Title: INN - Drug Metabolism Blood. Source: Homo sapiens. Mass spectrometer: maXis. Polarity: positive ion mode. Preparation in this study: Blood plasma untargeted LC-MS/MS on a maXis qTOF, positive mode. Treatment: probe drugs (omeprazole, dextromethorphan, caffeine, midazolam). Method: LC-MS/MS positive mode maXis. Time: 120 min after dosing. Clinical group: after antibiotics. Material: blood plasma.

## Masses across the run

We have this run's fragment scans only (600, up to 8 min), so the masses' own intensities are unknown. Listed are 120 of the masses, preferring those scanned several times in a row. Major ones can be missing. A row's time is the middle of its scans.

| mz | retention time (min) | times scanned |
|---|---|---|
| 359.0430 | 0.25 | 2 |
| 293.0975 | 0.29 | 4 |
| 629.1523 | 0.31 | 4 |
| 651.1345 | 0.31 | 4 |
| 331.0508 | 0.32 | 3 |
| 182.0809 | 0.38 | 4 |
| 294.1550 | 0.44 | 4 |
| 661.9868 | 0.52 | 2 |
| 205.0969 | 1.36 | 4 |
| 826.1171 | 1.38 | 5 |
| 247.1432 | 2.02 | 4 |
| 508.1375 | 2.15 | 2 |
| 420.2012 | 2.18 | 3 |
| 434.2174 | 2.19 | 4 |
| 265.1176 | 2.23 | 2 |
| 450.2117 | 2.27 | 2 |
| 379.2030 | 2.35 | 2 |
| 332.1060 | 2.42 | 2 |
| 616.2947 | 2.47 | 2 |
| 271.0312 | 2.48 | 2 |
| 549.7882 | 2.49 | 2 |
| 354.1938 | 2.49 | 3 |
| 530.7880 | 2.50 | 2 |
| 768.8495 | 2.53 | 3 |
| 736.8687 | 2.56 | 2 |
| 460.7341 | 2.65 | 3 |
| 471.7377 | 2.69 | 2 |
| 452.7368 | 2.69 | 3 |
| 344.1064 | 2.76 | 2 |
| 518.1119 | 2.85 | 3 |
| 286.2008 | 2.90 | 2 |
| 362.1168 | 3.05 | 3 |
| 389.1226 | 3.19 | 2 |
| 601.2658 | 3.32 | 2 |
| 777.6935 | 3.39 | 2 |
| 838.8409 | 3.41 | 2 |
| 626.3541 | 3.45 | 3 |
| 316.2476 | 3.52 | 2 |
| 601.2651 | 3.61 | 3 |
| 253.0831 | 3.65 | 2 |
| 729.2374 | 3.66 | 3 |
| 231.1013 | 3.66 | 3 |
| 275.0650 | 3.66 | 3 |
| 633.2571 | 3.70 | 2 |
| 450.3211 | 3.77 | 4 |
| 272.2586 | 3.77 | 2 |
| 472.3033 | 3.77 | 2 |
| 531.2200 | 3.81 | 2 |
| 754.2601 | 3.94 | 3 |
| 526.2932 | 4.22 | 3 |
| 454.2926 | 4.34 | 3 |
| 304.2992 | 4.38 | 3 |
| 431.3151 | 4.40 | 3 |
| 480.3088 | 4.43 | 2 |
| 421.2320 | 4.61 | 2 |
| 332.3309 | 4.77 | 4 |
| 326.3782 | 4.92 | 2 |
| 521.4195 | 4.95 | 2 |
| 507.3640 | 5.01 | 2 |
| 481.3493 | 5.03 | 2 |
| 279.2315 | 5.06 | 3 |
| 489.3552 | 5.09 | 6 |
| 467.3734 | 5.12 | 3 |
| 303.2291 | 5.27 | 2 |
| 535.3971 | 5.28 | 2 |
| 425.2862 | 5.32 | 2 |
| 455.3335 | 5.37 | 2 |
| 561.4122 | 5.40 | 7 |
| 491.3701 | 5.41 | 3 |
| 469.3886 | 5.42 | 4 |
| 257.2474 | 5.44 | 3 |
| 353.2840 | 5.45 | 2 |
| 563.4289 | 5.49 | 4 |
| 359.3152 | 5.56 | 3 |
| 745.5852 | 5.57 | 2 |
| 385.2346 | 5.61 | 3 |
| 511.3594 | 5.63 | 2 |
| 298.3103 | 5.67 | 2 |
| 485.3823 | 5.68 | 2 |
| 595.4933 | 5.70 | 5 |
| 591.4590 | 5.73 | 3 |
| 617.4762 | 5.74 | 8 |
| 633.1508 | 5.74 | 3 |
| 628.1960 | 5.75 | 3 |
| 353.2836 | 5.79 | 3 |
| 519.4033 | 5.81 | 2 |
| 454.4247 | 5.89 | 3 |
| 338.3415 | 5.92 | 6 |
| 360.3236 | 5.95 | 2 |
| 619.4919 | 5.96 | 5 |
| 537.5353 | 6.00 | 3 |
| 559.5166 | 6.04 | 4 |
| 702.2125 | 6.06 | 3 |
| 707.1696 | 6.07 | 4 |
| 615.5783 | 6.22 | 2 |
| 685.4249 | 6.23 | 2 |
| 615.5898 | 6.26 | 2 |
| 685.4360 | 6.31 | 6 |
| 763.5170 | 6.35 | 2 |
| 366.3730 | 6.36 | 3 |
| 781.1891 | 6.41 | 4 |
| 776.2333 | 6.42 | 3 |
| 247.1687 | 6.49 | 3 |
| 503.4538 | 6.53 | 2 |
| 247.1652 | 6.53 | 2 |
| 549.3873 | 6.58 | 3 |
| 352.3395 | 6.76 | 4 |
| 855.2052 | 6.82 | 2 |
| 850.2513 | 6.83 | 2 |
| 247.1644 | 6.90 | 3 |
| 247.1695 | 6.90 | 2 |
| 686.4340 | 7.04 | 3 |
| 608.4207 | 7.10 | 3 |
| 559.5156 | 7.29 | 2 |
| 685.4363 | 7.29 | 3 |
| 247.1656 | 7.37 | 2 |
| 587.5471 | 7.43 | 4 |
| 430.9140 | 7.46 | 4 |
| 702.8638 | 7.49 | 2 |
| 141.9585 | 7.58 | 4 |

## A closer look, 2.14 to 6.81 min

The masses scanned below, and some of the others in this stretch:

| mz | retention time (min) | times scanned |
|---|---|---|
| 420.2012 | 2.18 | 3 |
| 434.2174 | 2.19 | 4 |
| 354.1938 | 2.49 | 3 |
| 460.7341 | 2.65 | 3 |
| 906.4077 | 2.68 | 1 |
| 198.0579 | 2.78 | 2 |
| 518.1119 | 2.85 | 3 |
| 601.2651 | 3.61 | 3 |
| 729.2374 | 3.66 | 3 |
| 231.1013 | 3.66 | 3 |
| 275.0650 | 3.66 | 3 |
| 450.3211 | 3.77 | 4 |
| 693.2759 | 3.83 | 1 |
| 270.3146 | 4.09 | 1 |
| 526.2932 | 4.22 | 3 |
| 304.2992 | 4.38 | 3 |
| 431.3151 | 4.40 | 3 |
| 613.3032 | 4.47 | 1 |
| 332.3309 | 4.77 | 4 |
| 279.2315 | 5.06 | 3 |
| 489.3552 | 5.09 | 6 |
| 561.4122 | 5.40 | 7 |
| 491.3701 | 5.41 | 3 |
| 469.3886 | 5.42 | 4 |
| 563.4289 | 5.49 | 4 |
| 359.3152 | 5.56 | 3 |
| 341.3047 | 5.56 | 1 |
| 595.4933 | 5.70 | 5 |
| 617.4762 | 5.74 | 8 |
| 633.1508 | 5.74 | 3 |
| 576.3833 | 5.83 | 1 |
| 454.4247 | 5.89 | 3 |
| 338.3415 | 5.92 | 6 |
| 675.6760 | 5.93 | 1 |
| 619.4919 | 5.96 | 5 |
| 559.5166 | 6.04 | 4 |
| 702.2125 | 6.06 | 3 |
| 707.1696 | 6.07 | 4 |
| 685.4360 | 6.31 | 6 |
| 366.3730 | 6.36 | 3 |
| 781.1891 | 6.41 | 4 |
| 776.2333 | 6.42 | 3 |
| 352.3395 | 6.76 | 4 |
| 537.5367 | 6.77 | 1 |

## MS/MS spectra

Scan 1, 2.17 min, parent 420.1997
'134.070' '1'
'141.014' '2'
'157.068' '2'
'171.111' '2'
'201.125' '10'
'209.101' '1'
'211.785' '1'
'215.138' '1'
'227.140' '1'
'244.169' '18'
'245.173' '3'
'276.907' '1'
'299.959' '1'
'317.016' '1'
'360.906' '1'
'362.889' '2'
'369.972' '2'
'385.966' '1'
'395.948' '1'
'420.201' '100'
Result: Best ion formula, uncertain: C22H30NO7+. (p = 0.54).
Assigned peaks: 420.201 C22H30NO7+ precursor | 244.169 C16H22NO+ loss of C6H8O6 | 209.101 C8H17O6+ | 201.125 C14H17O+
Candidates for C22H29NO7 [M+H]+, with the chance of each: O=C(O)C1OC(Oc2ccc3c(c2)C24CCCCC2C(C3)NCC4)C(O)C(O)C1O 49% | something else 51%

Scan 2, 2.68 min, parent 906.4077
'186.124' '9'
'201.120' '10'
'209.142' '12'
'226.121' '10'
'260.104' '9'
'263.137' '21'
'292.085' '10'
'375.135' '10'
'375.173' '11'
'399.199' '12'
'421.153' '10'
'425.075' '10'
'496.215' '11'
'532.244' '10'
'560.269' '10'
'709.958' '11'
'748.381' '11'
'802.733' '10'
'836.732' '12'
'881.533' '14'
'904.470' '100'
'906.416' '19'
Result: Best ion formula, uncertain: C37H64N9O13S2+. The call may need more than this one scan.

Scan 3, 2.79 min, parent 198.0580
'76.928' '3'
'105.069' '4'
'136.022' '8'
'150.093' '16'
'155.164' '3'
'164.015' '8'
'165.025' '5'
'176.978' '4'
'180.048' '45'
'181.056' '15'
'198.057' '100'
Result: Ion formula C9H12NO2S+; adduct and structure open. (p = 1.00).
Assigned peaks: 198.057 C9H12NO2S+ precursor | 180.048 C9H10NOS+ loss of H2O | 164.015 C8H6NOS+ | 150.093 C9H12NO+ loss of OS | 136.022 C7H6NS+ loss of C2H6O2 | 105.069 C8H9+ loss of CH3NO2S

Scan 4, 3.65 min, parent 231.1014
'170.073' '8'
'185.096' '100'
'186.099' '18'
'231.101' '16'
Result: Ion formula C14H15O3+; adduct and structure open. (p = 1.00). Class: Naphthalenes.
Assigned peaks: 231.101 C14H15O3+ precursor | 185.096 C13H13O+ loss of CH2O2

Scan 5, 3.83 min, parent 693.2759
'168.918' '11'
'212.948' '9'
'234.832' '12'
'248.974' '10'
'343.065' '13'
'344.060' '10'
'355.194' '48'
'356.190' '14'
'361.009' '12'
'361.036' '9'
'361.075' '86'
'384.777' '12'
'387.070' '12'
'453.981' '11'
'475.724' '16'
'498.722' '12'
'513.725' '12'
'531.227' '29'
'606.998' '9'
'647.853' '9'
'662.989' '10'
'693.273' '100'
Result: Best ion formula, uncertain: C32H46NaO15+. (p = 0.53)

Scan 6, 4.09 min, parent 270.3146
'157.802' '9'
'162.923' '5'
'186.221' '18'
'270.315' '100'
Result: Ion formula C18H40N+; adduct and structure open. (p = 0.91). Class: Organonitrogen compounds.
Assigned peaks: 270.315 C18H40N+ precursor | 186.221 C12H28N+ loss of C6H12

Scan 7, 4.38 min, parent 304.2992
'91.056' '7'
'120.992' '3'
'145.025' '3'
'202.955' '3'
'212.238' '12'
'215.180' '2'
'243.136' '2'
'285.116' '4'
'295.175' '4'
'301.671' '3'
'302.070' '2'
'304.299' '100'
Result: Best ion formula, uncertain: C21H38N+.

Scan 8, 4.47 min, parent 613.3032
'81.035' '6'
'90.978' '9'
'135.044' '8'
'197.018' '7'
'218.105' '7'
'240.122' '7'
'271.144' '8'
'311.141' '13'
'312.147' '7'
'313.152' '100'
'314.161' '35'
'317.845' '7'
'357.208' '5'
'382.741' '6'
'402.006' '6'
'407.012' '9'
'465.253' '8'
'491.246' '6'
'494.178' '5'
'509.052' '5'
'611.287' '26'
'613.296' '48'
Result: Best ion formula, uncertain: C35H41N4O6+. (p = 0.55). Class: Tetrapyrroles and derivatives.
Assigned peaks: 613.296 C35H41N4O6+ precursor | 314.161 C15H24NO6+ | 271.144 C16H19N2O2+ | 240.122 C12H18NO4+ | 197.018 C7H5N2O5+ | 135.044 C8H7O2+ | 81.035 C5H5O+

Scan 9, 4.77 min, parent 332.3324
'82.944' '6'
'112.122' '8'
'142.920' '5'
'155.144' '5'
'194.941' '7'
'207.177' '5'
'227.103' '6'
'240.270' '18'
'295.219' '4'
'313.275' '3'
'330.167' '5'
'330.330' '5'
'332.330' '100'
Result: [M]+ of C23H42N; probably Benzyl-dimethyl-tetradecylammonium, CCCCCCCCCCCCCC[N+](C)(C)Cc1ccccc1 or a near isomer.

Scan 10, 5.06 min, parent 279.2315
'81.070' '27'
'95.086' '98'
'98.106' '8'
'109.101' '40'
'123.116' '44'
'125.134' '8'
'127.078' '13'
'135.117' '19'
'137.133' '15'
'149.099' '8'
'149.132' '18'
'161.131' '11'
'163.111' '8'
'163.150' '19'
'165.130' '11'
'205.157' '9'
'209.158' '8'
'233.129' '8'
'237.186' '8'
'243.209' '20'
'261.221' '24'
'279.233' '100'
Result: Level 3: C18H30O2 | [M+H]+ | FA 18:3 or isomer. Double-bond position and branching are not determined. Compound class: fatty acid.
Assigned peaks: 279.233 C18H31O2+ precursor | 261.221 C18H29O+ loss of H2O | 243.209 C18H27+ loss of 2 H2O | 237.186 C15H25O2+ loss of C3H6 | 205.157 C14H21O+ loss of C4H10O | 163.150 C12H19+ loss of C6H12O2 | 163.111 C11H15O+ loss of C7H16O | 161.131 C12H17+ loss of C6H14O2 | 149.132 C11H17+ loss of C7H14O2 | 137.133 C10H17+ loss of C8H14O2 | 135.117 C10H15+ loss of C8H16O2 | 123.116 C9H15+ loss of C9H16O2 | 109.101 C8H13+ loss of C10H18O2 | 95.086 C7H11+ loss of C11H20O2 | 81.070 C6H9+ loss of C12H22O2

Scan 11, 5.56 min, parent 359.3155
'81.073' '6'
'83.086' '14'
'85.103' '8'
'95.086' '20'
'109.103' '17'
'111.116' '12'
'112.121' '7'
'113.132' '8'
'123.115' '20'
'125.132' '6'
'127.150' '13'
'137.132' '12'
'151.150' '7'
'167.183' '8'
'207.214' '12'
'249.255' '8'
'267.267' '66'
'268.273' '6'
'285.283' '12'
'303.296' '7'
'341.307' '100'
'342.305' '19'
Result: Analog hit: Ceratodictyol | CCCCCCCCCCC(O)C=CCCCOCC(O)CO | [M+H]+ | delta +28.0313 | +C2H4. (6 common, 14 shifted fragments) That gives C21H42O4 ([M+H]+). Reads as C2H4 more (chain two carbons longer, or two methyls). Treat the relationship as a lead only.
Assigned peaks: 341.307 C21H41O3+ loss of H2O | 267.267 C18H35O+ loss of C3H8O3 | 151.150 C11H19+ | 137.132 C10H17+ | 127.150 C9H19+ | 125.132 C9H17+ | 113.132 C8H17+ | 111.116 C8H15+ | 109.103 C8H13+ | 95.086 C7H11+ | 85.103 C6H13+ | 83.086 C6H11+

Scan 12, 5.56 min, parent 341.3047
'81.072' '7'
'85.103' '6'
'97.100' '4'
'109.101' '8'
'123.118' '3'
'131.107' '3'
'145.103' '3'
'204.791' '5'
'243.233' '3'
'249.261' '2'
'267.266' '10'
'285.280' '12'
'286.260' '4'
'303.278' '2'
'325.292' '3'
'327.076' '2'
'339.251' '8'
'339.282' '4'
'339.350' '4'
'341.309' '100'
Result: Ion formula C21H41O3+; adduct and structure open. (p = 0.92).
Assigned peaks: 341.309 C21H41O3+ precursor | 285.280 C18H37O2+ loss of C3H4O | 267.266 C18H35O+ loss of C3H6O2 | 243.233 C15H31O2+ loss of C6H10O | 145.103 C11H13+ | 131.107 C7H15O2+ | 123.118 C9H15+ | 109.101 C8H13+ | 97.100 C7H13+ | 85.103 C6H13+

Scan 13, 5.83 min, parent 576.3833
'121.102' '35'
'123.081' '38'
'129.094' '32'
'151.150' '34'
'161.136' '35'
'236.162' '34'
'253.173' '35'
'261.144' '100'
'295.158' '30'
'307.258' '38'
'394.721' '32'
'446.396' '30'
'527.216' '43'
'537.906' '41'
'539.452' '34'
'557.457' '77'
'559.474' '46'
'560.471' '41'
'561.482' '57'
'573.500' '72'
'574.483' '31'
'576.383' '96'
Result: Low-mass fragments fit 151.150 C11H19+. No confident formula. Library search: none.

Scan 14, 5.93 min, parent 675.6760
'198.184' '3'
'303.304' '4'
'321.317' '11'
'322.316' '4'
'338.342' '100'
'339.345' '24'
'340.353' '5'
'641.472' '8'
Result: Ion formula C44H87N2O2+; adduct and structure open. (p = 0.99).
Assigned peaks: 338.342 C22H44NO+ | 321.317 C22H41O+

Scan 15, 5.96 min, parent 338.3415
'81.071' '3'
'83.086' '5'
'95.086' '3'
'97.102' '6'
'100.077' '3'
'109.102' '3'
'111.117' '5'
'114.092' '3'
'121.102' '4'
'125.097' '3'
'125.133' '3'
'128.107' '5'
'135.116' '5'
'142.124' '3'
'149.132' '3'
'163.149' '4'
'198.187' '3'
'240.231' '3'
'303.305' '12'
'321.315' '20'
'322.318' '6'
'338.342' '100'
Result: FA 22:1 amide, C22H43NO, [M+H]+ (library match). The chain is known only by its carbons and double bonds. (fatty acid amide).
Assigned peaks: 338.342 C22H44NO+ precursor | 321.315 C22H41O+ loss of NH3 | 303.305 C22H39+ loss of H2O + NH3 | 240.231 C15H30NO+ loss of C7H14 | 198.187 C12H24NO+ loss of C10H20 | 163.149 C12H19+ | 149.132 C11H17+ | 142.124 C8H16NO+ loss of C14H28 | 135.116 C10H15+ | 128.107 C7H14NO+ | 125.133 C9H17+ | 125.097 C8H13O+ | 121.102 C9H13+ | 114.092 C6H12NO+ | 111.117 C8H15+ | 109.102 C8H13+ | 100.077 C5H10NO+ | 97.102 C7H13+ | 95.086 C7H11+ | 83.086 C6H11+ | 81.071 C6H9+

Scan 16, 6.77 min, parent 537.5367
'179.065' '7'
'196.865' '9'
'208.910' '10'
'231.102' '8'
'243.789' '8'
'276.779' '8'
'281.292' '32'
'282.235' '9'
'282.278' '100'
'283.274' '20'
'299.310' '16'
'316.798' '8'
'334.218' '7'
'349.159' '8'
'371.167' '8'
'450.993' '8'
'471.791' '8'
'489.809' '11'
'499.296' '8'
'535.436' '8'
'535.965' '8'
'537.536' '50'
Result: Ranked ion formulas (unconfirmed): C34H69N2O2+ 0.18. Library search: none.

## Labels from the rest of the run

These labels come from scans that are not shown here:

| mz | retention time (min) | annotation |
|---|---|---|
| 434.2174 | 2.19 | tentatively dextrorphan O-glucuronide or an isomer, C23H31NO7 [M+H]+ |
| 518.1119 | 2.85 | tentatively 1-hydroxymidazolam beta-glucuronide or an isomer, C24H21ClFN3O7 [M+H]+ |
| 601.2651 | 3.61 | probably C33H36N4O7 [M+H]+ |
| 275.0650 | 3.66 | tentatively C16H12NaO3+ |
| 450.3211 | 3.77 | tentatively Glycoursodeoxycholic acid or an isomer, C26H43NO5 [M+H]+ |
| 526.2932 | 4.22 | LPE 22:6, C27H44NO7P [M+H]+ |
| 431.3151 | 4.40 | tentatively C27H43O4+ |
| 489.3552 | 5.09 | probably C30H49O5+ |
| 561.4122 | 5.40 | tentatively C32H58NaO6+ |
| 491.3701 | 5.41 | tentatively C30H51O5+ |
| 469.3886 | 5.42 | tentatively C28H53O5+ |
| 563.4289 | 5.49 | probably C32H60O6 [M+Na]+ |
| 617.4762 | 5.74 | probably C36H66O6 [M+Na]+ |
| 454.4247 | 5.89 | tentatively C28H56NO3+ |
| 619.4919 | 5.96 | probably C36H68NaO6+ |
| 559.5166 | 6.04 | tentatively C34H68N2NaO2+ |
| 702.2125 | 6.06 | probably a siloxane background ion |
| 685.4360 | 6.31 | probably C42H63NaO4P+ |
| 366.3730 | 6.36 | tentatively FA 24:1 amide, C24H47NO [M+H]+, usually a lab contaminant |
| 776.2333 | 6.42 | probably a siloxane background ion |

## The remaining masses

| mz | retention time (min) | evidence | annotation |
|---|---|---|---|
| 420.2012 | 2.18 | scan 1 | tentatively C22H30NO7+ |
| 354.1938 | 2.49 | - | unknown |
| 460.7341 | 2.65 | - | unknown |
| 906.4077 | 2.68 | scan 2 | tentatively C37H64N9O13S2+ |
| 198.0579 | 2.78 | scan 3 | C9H12NO2S+ |
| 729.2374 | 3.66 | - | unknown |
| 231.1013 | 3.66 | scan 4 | C14H15O3+ |
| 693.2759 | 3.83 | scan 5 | tentatively C32H46NaO15+ |
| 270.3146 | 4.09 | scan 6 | C18H40N+ |
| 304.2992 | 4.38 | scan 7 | tentatively C21H38N+ |
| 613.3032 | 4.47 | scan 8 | tentatively C35H41N4O6+ |
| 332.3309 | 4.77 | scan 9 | likely Benzyl-dimethyl-tetradecylammonium or an isomer, C23H42N [M]+, usually a lab contaminant |
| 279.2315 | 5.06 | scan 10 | tentatively FA 18:3 or an isomer, C18H30O2 [M+H]+ |
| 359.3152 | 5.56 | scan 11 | probably C21H42O4 [M+H]+ |
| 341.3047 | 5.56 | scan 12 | C21H41O3+ |
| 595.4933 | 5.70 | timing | probably [M+H]+ of the molecule that gives 617.4762 (C36H66O6) |
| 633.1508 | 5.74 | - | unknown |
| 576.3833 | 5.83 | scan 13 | unknown |
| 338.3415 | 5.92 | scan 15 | putatively FA 22:1 amide, C22H43NO [M+H]+, usually a lab contaminant |
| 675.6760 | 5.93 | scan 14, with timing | probably [2M+H]+ of the molecule that gives 338.3415 (putatively FA 22:1 amide), usually a lab contaminant |
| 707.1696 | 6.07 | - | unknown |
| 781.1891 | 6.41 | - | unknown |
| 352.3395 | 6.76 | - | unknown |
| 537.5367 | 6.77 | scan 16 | unknown |

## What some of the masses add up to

- At 5.74 min, 2 masses probably come from one molecule, C36H66O6: 617.4762 [M+Na]+ and 595.4933 [M+H]+.
- At 5.92 min, 2 masses probably come from one molecule, putatively FA 22:1 amide (C22H43NO), usually a lab contaminant: 338.3415 [M+H]+ and 675.6760 [2M+H]+.